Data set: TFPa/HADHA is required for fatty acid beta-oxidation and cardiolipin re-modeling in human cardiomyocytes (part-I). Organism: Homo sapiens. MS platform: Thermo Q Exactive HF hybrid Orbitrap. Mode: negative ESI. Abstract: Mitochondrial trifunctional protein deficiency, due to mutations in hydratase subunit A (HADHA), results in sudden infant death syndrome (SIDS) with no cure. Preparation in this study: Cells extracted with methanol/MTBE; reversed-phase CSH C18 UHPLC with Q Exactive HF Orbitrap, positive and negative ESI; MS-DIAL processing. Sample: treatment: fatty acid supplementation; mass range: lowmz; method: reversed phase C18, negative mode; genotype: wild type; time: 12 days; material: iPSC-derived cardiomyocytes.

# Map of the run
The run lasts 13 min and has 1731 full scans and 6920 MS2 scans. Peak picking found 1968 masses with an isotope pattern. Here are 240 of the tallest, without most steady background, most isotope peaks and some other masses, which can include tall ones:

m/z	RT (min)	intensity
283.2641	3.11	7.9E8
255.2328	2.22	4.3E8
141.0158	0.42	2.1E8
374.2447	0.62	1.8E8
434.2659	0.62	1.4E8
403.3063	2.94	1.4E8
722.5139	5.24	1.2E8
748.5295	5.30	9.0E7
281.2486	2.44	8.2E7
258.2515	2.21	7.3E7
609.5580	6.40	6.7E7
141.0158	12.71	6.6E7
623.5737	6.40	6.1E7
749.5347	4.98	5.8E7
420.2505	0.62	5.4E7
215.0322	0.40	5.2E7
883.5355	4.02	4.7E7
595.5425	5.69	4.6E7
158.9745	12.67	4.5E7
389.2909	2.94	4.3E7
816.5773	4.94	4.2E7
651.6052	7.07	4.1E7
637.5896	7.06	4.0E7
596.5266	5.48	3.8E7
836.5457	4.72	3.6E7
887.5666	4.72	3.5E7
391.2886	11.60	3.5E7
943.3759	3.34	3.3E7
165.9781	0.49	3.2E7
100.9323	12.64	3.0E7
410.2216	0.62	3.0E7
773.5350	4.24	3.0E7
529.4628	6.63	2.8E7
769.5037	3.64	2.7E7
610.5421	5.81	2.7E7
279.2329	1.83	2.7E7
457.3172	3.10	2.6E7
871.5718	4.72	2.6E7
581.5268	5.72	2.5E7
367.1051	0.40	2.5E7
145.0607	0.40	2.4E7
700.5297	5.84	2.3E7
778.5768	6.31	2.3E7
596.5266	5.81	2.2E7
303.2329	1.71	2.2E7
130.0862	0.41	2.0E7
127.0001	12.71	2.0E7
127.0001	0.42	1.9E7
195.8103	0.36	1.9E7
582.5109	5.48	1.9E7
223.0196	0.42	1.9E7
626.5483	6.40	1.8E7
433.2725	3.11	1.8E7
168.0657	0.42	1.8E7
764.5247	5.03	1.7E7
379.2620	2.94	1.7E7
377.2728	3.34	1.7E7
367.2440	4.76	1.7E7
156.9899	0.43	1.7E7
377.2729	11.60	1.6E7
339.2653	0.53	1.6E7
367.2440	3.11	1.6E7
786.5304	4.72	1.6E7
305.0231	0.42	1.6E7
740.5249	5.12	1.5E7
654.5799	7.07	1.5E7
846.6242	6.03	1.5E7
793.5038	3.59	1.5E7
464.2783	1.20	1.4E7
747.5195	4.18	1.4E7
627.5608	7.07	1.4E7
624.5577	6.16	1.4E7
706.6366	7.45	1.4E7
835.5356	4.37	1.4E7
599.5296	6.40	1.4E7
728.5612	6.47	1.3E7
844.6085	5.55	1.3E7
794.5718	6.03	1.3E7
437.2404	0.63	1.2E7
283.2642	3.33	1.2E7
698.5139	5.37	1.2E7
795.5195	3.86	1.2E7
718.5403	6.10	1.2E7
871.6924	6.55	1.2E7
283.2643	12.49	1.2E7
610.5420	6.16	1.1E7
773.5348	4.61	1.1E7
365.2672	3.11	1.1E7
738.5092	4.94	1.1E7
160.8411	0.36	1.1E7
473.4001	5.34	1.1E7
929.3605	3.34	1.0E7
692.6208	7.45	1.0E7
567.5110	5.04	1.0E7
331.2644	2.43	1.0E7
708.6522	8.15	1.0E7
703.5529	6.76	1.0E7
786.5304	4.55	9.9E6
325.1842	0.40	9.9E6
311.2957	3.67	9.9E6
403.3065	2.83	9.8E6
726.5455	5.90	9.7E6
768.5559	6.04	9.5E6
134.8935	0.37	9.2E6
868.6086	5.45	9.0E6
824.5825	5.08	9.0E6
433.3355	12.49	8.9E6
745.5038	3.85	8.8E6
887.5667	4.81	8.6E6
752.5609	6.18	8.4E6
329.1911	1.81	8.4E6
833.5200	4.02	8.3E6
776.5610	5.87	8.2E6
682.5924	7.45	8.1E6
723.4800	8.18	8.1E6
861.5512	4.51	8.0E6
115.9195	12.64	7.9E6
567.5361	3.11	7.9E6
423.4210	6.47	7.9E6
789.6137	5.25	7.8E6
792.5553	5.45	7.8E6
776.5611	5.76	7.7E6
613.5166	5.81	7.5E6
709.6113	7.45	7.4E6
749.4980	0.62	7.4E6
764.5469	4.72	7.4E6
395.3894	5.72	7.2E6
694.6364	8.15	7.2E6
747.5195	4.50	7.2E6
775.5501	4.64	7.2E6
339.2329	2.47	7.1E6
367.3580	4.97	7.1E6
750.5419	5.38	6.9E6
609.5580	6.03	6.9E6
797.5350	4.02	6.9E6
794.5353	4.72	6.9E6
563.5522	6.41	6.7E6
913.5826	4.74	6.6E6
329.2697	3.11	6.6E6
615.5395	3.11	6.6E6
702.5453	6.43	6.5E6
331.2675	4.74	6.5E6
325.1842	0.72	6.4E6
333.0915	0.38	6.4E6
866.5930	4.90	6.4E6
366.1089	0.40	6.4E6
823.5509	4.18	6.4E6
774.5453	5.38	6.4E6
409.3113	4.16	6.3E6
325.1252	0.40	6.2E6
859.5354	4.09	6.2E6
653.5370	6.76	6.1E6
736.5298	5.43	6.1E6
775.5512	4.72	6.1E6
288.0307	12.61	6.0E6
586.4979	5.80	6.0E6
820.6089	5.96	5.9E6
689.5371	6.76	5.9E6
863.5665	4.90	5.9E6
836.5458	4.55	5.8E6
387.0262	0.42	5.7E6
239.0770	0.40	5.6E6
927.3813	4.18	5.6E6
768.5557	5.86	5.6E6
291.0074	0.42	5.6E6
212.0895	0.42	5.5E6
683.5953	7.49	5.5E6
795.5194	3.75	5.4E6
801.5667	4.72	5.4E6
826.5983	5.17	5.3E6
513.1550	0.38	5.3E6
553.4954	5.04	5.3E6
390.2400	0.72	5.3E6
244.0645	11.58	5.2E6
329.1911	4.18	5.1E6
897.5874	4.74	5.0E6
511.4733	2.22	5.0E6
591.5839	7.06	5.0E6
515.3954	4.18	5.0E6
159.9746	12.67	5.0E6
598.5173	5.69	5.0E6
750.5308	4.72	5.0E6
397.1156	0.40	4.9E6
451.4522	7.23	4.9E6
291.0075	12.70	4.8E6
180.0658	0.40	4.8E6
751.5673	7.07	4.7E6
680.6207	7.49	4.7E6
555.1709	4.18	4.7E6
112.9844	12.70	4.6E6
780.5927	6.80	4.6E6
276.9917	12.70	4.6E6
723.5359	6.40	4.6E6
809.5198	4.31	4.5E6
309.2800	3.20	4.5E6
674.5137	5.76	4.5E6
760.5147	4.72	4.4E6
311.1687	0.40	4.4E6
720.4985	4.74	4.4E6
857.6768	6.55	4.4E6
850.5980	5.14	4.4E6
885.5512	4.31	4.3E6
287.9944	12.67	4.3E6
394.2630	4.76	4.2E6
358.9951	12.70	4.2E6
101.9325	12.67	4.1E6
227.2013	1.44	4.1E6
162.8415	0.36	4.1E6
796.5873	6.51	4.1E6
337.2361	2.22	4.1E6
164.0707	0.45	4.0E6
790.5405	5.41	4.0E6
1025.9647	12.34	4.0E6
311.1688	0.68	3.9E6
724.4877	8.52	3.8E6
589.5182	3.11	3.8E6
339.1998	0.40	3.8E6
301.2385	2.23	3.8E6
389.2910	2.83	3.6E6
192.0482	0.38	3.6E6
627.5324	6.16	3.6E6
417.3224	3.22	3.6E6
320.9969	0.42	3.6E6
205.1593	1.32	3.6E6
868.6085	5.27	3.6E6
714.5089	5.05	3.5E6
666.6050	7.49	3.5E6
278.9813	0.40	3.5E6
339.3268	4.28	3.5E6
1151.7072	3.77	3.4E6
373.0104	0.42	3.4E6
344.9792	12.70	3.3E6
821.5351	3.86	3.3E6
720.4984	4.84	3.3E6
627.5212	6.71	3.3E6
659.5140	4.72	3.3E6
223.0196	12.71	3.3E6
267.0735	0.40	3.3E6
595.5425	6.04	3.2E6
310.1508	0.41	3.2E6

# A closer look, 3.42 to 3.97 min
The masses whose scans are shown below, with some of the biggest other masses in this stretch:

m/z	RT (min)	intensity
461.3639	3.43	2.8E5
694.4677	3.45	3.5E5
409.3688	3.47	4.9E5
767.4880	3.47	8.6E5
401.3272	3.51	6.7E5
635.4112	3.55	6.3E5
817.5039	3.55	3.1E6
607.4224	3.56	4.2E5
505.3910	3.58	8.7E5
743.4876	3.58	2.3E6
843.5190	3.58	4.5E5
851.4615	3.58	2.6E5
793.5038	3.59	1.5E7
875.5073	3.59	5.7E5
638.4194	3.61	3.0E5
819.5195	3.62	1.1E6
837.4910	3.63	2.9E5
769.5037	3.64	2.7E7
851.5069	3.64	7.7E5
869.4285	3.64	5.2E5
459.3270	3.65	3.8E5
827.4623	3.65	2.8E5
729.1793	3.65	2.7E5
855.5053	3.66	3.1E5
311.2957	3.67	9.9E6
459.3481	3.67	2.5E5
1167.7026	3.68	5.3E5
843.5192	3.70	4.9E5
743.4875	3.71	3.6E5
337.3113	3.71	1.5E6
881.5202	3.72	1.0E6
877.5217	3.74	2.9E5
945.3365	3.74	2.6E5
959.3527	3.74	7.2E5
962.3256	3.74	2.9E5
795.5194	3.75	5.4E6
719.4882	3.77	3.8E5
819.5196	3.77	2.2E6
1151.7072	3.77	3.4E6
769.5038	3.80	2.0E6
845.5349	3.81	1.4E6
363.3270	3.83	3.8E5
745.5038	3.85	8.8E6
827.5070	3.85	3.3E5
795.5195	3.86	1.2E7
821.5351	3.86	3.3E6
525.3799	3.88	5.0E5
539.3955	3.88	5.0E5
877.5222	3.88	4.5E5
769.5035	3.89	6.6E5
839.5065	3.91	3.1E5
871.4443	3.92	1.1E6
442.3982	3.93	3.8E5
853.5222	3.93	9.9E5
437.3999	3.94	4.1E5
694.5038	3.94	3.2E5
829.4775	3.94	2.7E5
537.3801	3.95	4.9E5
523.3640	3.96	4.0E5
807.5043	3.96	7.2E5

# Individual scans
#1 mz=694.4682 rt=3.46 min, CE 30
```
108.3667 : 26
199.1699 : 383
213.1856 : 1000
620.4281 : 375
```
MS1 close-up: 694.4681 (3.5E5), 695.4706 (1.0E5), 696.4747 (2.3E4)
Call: Composition C35H69NO10P-; not identified further. Class: Glycerophospholipids.
Fragment ions:
199.1699: C12H23O2-
213.1856: C13H25O2-
620.4281: C32H63NO8P- loss of C3H6O2

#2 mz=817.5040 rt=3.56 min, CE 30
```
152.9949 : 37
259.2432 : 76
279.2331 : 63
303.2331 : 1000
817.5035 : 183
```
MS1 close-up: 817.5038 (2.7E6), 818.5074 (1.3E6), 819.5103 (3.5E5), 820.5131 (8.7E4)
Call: Fragments are those of a phosphatidylglycerol (or its isomer BMP). Mass fits PG 20:4_20:4, C46H75O10P, as [M-H]-.
Fragment ions:
259.2432: C19H31-
279.2331: C18H31O2-
303.2331: C20H31O2-
817.5035: C46H74O10P- precursor

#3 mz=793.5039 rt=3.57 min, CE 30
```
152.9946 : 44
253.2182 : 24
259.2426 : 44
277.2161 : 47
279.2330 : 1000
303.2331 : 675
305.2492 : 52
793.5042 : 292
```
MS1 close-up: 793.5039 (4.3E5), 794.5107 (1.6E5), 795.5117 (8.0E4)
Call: The fragments point to phosphatidylglycerol (or its isomer BMP): PG 18:2_20:4, C44H75O10P, [M-H]-. Double-bond positions are not determined.
Fragment ions:
259.2426: C19H31-
279.2330: C18H31O2-
303.2331: C20H31O2-
305.2492: C20H33O2-
793.5042: C44H74O10P- precursor

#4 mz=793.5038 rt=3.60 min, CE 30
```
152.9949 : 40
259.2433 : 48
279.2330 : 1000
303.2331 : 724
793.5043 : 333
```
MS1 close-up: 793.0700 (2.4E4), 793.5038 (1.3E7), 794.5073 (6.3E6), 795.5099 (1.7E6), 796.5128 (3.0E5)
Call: Lipid: PG 18:2_20:4 (C44H75O10P, [M-H]-).
Fragment ions:
152.9949: C3H6O5P-
259.2433: C19H31-
279.2330: C18H31O2-
303.2331: C20H31O2-
793.5043: C44H74O10P- precursor

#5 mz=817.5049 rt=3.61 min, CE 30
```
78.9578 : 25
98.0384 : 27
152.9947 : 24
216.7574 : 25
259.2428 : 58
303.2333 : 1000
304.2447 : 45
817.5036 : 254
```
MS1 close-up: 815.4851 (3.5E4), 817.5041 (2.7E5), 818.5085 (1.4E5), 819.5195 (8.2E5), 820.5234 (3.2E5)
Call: PG 20:4_20:4, C46H75O10P, [M-H]-; phosphatidylglycerol (or its isomer BMP) by its class-specific fragments. Double-bond positions are not determined.
Fragment ions:
259.2428: C19H31-
303.2333: C20H31O2-
817.5036: C46H74O10P- precursor

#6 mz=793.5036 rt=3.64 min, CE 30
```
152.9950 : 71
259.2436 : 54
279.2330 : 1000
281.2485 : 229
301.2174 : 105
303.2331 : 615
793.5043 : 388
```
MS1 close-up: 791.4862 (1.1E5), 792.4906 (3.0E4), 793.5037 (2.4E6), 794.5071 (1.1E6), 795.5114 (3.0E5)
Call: The fragments point to phosphatidylglycerol (or its isomer BMP): PG 18:2_20:4, C44H75O10P, [M-H]-.
Fragment ions:
152.9950: C3H6O5P-
259.2436: C19H31-
279.2330: C18H31O2-
281.2485: C18H33O2-
301.2174: C20H29O2-
303.2331: C20H31O2-
793.5043: C44H74O10P- precursor

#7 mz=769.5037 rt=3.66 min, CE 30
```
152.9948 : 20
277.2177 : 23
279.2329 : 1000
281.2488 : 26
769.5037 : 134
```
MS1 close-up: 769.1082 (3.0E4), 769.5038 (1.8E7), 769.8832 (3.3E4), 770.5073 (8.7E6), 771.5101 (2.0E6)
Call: PG 18:2_18:2, C42H75O10P, [M-H]-; phosphatidylglycerol (or its isomer BMP) by its class-specific fragments.
Fragment ions:
279.2329: C18H31O2-
769.5037: C42H74O10P- precursor

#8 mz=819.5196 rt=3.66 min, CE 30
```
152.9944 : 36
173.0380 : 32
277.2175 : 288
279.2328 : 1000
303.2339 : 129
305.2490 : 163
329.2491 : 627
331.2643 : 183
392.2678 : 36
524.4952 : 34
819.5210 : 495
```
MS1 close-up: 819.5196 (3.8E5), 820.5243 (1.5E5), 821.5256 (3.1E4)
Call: phosphatidylglycerol (or its isomer BMP); PG 18:2_22:5; C46H77O10P; [M-H]-.
Fragment ions:
277.2175: C18H29O2-
279.2328: C18H31O2-
303.2339: C20H31O2-
305.2490: C20H33O2-
329.2491: C22H33O2-
331.2643: C22H35O2-
819.5210: C46H76O10P- precursor

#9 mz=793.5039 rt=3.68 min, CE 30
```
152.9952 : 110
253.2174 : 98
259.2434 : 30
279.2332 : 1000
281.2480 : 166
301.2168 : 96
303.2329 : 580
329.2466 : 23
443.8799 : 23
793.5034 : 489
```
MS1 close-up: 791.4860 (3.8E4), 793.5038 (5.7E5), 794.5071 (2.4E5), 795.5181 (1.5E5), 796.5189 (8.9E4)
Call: PG 18:2_20:4, C44H75O10P, [M-H]-; phosphatidylglycerol (or its isomer BMP) by its class-specific fragments.
Fragment ions:
152.9952: C3H6O5P-
253.2174: C16H29O2-
279.2332: C18H31O2-
281.2480: C18H33O2-
301.2168: C20H29O2-
303.2329: C20H31O2-
793.5034: C44H74O10P- precursor

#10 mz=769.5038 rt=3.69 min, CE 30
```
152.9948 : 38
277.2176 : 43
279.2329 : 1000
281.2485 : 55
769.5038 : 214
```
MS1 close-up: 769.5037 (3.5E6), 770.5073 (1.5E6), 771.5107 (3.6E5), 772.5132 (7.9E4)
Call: [M-H]- of PG 18:2_18:2, C42H75O10P (rule-based lipid annotation).
Fragment ions:
277.2176: C18H29O2-
279.2329: C18H31O2-
281.2485: C18H33O2-
769.5038: C42H74O10P- precursor

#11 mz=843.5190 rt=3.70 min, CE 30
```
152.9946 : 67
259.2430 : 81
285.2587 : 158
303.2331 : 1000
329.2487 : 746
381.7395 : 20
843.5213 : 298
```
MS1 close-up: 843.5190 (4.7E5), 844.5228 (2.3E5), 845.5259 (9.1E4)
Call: Level 3: PG 20:4_22:5 | C48H77O10P | [M-H]-.
Fragment ions:
259.2430: C19H31-
285.2587: C21H33-
303.2331: C20H31O2-
329.2487: C22H33O2-
843.5213: C48H76O10P- precursor

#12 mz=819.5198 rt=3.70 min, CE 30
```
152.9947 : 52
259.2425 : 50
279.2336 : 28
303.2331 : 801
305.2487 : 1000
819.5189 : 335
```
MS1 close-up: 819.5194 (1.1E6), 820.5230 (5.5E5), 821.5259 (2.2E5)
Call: PG 20:3_20:4, C46H77O10P, [M-H]-; phosphatidylglycerol (or its isomer BMP) by its class-specific fragments.
Fragment ions:
259.2425: C19H31-
303.2331: C20H31O2-
305.2487: C20H33O2-
819.5189: C46H76O10P- precursor

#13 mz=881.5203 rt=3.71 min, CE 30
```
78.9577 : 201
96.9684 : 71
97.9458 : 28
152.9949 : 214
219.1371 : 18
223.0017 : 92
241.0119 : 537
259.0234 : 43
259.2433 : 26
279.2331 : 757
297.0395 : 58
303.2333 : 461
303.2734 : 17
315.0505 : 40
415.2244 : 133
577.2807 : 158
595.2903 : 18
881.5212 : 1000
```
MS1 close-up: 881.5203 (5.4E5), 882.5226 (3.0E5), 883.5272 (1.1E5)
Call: [M-H]- of PI 18:2_20:4, C47H79O13P (rule-based lipid annotation).
Fragment ions:
152.9949: C3H6O5P-
223.0017: C6H8O7P-
241.0119: C6H10O8P-
279.2331: C18H31O2-
297.0395: C16H9O6-
303.2333: C20H31O2-
315.0505: C16H11O7-
415.2244: C21H36O6P-
881.5212: C47H78O13P- precursor

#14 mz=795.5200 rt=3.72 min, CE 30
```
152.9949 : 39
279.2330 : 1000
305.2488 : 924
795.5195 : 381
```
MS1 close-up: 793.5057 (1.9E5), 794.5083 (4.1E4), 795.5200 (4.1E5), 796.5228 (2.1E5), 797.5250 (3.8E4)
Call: Likely formula C44H77O10P ([M-H]-, ion C44H76O10P-). Class: Glycerophospholipids.
Fragment ions:
279.2330: C18H31O2-
305.2488: C20H33O2-
795.5195: C44H76O10P- precursor

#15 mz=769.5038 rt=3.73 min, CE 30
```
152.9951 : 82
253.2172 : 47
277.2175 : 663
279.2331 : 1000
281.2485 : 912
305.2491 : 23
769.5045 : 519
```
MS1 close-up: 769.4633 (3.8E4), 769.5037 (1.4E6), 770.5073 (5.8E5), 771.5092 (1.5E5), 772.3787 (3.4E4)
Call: phosphatidylglycerol (or its isomer BMP); PG 36:4; C42H75O10P; [M-H]-.
Fragment ions:
152.9951: C3H6O5P-
253.2172: C16H29O2-
277.2175: C18H29O2-
279.2331: C18H31O2-
281.2485: C18H33O2-
769.5045: C42H74O10P- precursor

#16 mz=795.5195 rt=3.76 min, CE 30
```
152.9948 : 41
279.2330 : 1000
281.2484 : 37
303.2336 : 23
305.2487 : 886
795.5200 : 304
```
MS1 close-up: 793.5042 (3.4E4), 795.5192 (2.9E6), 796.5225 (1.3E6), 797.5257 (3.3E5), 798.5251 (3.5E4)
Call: The fragments point to phosphatidylglycerol (or its isomer BMP): PG 18:2_20:3, C44H77O10P, [M-H]-.
Fragment ions:
279.2330: C18H31O2-
305.2487: C20H33O2-
795.5200: C44H76O10P- precursor

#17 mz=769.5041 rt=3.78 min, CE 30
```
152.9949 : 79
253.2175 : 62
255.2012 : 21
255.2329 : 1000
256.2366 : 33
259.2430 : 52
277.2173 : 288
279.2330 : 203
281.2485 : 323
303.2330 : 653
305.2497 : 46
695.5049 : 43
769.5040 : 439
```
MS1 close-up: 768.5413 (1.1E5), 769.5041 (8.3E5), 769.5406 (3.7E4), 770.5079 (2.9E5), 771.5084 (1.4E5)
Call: Level 3: PG 36:4 | C42H75O10P | [M-H]-.
Fragment ions:
152.9949: C3H6O5P-
253.2175: C16H29O2-
255.2329: C16H31O2-
259.2430: C19H31-
277.2173: C18H29O2-
279.2330: C18H31O2-
281.2485: C18H33O2-
303.2330: C20H31O2-
769.5040: C42H74O10P- precursor

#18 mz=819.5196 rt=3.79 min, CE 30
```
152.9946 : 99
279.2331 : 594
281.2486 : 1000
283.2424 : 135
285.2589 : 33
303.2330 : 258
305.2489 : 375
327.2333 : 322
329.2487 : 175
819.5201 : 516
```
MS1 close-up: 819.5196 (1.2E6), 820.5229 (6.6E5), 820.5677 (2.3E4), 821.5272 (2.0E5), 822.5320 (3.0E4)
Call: Level 3: PG 40:7 | C46H77O10P | [M-H]-.
Fragment ions:
279.2331: C18H31O2-
281.2486: C18H33O2-
283.2424: C21H31-
303.2330: C20H31O2-
305.2489: C20H33O2-
327.2333: C22H31O2-
329.2487: C22H33O2-
819.5201: C46H76O10P- precursor

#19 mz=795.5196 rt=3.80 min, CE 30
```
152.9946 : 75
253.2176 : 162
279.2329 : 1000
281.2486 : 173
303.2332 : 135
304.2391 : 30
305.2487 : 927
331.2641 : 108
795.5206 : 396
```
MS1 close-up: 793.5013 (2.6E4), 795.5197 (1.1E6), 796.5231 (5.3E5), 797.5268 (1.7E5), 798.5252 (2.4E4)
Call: PG 18:2_20:3, C44H77O10P, [M-H]-; phosphatidylglycerol (or its isomer BMP) by its class-specific fragments.
Fragment ions:
253.2176: C16H29O2-
279.2329: C18H31O2-
281.2486: C18H33O2-
303.2332: C20H31O2-
305.2487: C20H33O2-
331.2641: C22H35O2-
795.5206: C44H76O10P- precursor

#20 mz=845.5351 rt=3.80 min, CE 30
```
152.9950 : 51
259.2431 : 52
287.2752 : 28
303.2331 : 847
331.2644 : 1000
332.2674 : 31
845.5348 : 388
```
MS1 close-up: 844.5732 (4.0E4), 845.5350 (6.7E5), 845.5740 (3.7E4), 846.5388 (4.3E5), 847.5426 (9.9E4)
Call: The fragments point to phosphatidylglycerol (or its isomer BMP): PG 20:4_22:4, C48H79O10P, [M-H]-. Chain lengths come from the fragments; sn-positions and double-bond positions are open.
Fragment ions:
152.9950: C3H6O5P-
259.2431: C19H31-
303.2331: C20H31O2-
331.2644: C22H35O2-
845.5348: C48H78O10P- precursor

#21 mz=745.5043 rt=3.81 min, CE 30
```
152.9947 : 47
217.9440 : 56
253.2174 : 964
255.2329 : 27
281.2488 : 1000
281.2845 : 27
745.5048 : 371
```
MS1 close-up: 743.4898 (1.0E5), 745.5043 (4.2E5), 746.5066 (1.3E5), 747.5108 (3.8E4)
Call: [M-H]- of PG 16:1_18:1, C40H75O10P (rule-based lipid annotation).
Fragment ions:
253.2174: C16H29O2-
281.2488: C18H33O2-
745.5048: C40H74O10P- precursor

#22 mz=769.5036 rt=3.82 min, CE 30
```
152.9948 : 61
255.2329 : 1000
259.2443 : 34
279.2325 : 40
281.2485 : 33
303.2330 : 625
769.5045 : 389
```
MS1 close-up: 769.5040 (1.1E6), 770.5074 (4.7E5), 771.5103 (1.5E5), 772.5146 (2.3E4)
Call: Fragments are those of a phosphatidylglycerol (or its isomer BMP). Mass fits PG 16:0_20:4, C42H75O10P, as [M-H]-.
Fragment ions:
152.9948: C3H6O5P-
255.2329: C16H31O2-
279.2325: C18H31O2-
303.2330: C20H31O2-
769.5045: C42H74O10P- precursor

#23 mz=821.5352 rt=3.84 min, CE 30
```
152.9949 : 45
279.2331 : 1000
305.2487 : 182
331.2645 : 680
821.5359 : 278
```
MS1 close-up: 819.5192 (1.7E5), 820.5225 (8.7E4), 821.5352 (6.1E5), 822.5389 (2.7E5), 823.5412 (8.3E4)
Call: The fragments point to phosphatidylglycerol (or its isomer BMP): PG 18:2_22:4, C46H79O10P, [M-H]-.
Fragment ions:
152.9949: C3H6O5P-
279.2331: C18H31O2-
305.2487: C20H33O2-
331.2645: C22H35O2-
821.5359: C46H78O10P- precursor

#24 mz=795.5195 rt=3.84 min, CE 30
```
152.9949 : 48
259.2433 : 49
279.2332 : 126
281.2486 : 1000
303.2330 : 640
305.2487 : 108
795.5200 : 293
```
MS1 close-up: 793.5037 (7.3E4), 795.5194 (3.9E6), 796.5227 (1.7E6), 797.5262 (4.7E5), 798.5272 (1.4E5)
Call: phosphatidylglycerol (or its isomer BMP); PG 18:1_20:4; C44H77O10P; [M-H]-.
Fragment ions:
152.9949: C3H6O5P-
259.2433: C19H31-
279.2332: C18H31O2-
281.2486: C18H33O2-
303.2330: C20H31O2-
305.2487: C20H33O2-
795.5200: C44H76O10P- precursor

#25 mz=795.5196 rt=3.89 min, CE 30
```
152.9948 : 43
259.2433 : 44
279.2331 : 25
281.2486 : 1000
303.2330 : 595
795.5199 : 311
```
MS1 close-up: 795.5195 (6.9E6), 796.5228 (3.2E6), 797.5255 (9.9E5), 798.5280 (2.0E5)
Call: Level 3: PG 18:1_20:4 | C44H77O10P | [M-H]-.
Fragment ions:
259.2433: C19H31-
281.2486: C18H33O2-
303.2330: C20H31O2-
795.5199: C44H76O10P- precursor

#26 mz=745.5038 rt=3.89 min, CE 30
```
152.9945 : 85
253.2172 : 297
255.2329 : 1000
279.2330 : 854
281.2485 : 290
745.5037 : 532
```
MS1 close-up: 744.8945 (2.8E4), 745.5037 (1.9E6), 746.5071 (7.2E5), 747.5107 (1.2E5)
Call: phosphatidylglycerol (or its isomer BMP); PG 34:2; C40H75O10P; [M-H]-.
Fragment ions:
253.2172: C16H29O2-
255.2329: C16H31O2-
279.2330: C18H31O2-
281.2485: C18H33O2-
745.5037: C40H74O10P- precursor

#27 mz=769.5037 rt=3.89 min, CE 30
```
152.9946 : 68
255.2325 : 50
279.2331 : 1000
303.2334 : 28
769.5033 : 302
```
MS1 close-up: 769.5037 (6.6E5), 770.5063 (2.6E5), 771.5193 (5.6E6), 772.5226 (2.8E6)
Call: Fragments are those of a phosphatidylglycerol (or its isomer BMP). Mass fits PG 18:2_18:2, C42H75O10P, as [M-H]-.
Fragment ions:
255.2325: C16H31O2-
279.2331: C18H31O2-
769.5033: C42H74O10P- precursor

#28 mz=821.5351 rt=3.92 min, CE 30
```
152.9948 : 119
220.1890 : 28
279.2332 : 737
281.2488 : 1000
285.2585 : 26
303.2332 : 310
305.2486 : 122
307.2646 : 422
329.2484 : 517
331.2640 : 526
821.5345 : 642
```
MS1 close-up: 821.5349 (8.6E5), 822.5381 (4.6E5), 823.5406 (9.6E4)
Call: Lipid: PG 40:6 (C46H79O10P, [M-H]-).
Fragment ions:
279.2332: C18H31O2-
281.2488: C18H33O2-
303.2332: C20H31O2-
305.2486: C20H33O2-
307.2646: C20H35O2-
329.2484: C22H33O2-
331.2640: C22H35O2-
821.5345: C46H78O10P- precursor

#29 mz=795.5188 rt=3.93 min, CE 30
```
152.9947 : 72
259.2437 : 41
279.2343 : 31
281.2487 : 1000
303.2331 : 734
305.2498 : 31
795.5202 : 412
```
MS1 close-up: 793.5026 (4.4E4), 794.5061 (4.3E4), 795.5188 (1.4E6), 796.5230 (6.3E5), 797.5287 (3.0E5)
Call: Level 3: PG 18:1_20:4 | C44H77O10P | [M-H]-.
Fragment ions:
259.2437: C19H31-
281.2487: C18H33O2-
303.2331: C20H31O2-
795.5202: C44H76O10P- precursor

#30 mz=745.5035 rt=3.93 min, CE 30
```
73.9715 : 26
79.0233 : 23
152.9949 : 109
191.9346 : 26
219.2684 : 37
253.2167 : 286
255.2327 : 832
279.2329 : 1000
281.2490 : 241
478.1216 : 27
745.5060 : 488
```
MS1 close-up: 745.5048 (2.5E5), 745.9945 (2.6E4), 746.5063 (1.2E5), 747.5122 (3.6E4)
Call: Fragments are those of a phosphatidylglycerol (or its isomer BMP). Mass fits PG 16:0_18:2, C40H75O10P, as [M-H]-.
Fragment ions:
152.9949: C3H6O5P-
253.2167: C16H29O2-
255.2327: C16H31O2-
279.2329: C18H31O2-
281.2490: C18H33O2-
745.5060: C40H74O10P- precursor

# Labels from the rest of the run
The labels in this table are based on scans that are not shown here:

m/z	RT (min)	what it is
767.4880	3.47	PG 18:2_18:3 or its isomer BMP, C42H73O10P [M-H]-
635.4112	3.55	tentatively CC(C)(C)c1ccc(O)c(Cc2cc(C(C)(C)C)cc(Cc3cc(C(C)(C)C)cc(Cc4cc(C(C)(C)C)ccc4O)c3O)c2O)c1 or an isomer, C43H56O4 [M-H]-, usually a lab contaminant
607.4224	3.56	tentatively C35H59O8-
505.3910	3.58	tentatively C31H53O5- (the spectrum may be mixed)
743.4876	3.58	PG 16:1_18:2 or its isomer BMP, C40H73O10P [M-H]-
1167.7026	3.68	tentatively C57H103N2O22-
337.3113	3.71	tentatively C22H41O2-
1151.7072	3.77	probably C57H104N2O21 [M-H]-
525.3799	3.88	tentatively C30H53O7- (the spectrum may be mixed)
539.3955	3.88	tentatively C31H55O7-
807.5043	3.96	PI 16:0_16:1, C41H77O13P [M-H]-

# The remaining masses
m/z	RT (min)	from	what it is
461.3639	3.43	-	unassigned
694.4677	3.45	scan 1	C35H69NO10P-
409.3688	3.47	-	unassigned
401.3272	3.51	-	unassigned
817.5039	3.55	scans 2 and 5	PG 20:4_20:4 or its isomer BMP, C46H75O10P [M-H]-
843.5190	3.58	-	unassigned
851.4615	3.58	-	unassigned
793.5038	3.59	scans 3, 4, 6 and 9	PG 18:2_20:4 or its isomer BMP, C44H75O10P [M-H]-
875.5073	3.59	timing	probably [M-H+CH3COONa]- of the molecule that gives 793.5038 (PG 18:2_20:4 or its isomer BMP)
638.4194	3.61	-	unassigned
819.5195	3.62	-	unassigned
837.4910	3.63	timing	probably [M-H+HCOONa]- of the molecule that gives 769.5037 (PG 18:2_18:2 or its isomer BMP)
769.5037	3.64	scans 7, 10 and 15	PG 18:2_18:2 or its isomer BMP, C42H75O10P [M-H]-
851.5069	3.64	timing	probably [M-H+CH3COONa]- of the molecule that gives 769.5037 (PG 18:2_18:2 or its isomer BMP)
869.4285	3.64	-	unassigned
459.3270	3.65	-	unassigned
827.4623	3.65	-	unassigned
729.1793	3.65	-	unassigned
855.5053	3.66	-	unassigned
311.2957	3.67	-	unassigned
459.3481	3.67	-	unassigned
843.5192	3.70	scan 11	PG 20:4_22:5 or its isomer BMP, C48H77O10P [M-H]-
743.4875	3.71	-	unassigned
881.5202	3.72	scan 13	PI 18:2_20:4, C47H79O13P [M-H]-
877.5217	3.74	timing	probably [M-H+CH3COONa]- of the molecule that gives 795.5194 (PG 18:2_20:3 or its isomer BMP)
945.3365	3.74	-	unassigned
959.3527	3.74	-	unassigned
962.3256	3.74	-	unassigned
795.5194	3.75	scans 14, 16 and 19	PG 18:2_20:3 or its isomer BMP, C44H77O10P [M-H]-
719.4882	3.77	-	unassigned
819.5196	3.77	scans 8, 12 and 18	PG 18:2_22:5 or its isomer BMP, C46H77O10P [M-H]-
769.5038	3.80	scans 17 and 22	PG 36:4 or its isomer BMP, C42H75O10P [M-H]-
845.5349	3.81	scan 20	PG 20:4_22:4 or its isomer BMP, C48H79O10P [M-H]-
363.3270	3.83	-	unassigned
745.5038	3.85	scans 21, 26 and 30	PG 16:1_18:1 or its isomer BMP, C40H75O10P [M-H]-
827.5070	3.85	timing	probably [M-H+CH3COONa]- of the molecule that gives 745.5038 (PG 16:1_18:1 or its isomer BMP)
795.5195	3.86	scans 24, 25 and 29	PG 18:1_20:4 or its isomer BMP, C44H77O10P [M-H]-
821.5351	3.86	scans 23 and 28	PG 18:2_22:4 or its isomer BMP, C46H79O10P [M-H]-
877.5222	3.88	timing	probably [M-H+CH3COONa]- of the molecule that gives 795.5195 (PG 18:1_20:4 or its isomer BMP)
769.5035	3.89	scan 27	PG 18:2_18:2 or its isomer BMP, C42H75O10P [M-H]-
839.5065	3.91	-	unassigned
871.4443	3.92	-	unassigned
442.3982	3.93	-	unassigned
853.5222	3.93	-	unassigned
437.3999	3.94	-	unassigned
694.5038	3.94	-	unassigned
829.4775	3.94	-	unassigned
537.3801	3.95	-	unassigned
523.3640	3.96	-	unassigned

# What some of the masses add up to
- At 3.59 min, 2 masses probably come from one molecule, PG 18:2_20:4 or its isomer BMP (C44H75O10P): 793.5038 [M-H]- and 875.5073 [M-H+CH3COONa]-.
- At 3.64 min, 3 masses probably come from one molecule, PG 18:2_18:2 or its isomer BMP (C42H75O10P): 769.5037 [M-H]-, 837.4910 [M-H+HCOONa]- and 851.5069 [M-H+CH3COONa]-.
- At 3.75 min, 2 masses probably come from one molecule, PG 18:2_20:3 or its isomer BMP (C44H77O10P): 795.5194 [M-H]- and 877.5217 [M-H+CH3COONa]-.
- At 3.85 min, 2 masses probably come from one molecule, PG 16:1_18:1 or its isomer BMP (C40H75O10P): 745.5038 [M-H]- and 827.5070 [M-H+CH3COONa]-.
- At 3.86 min, 2 masses probably come from one molecule, PG 18:1_20:4 or its isomer BMP (C44H77O10P): 795.5195 [M-H]- and 877.5222 [M-H+CH3COONa]-.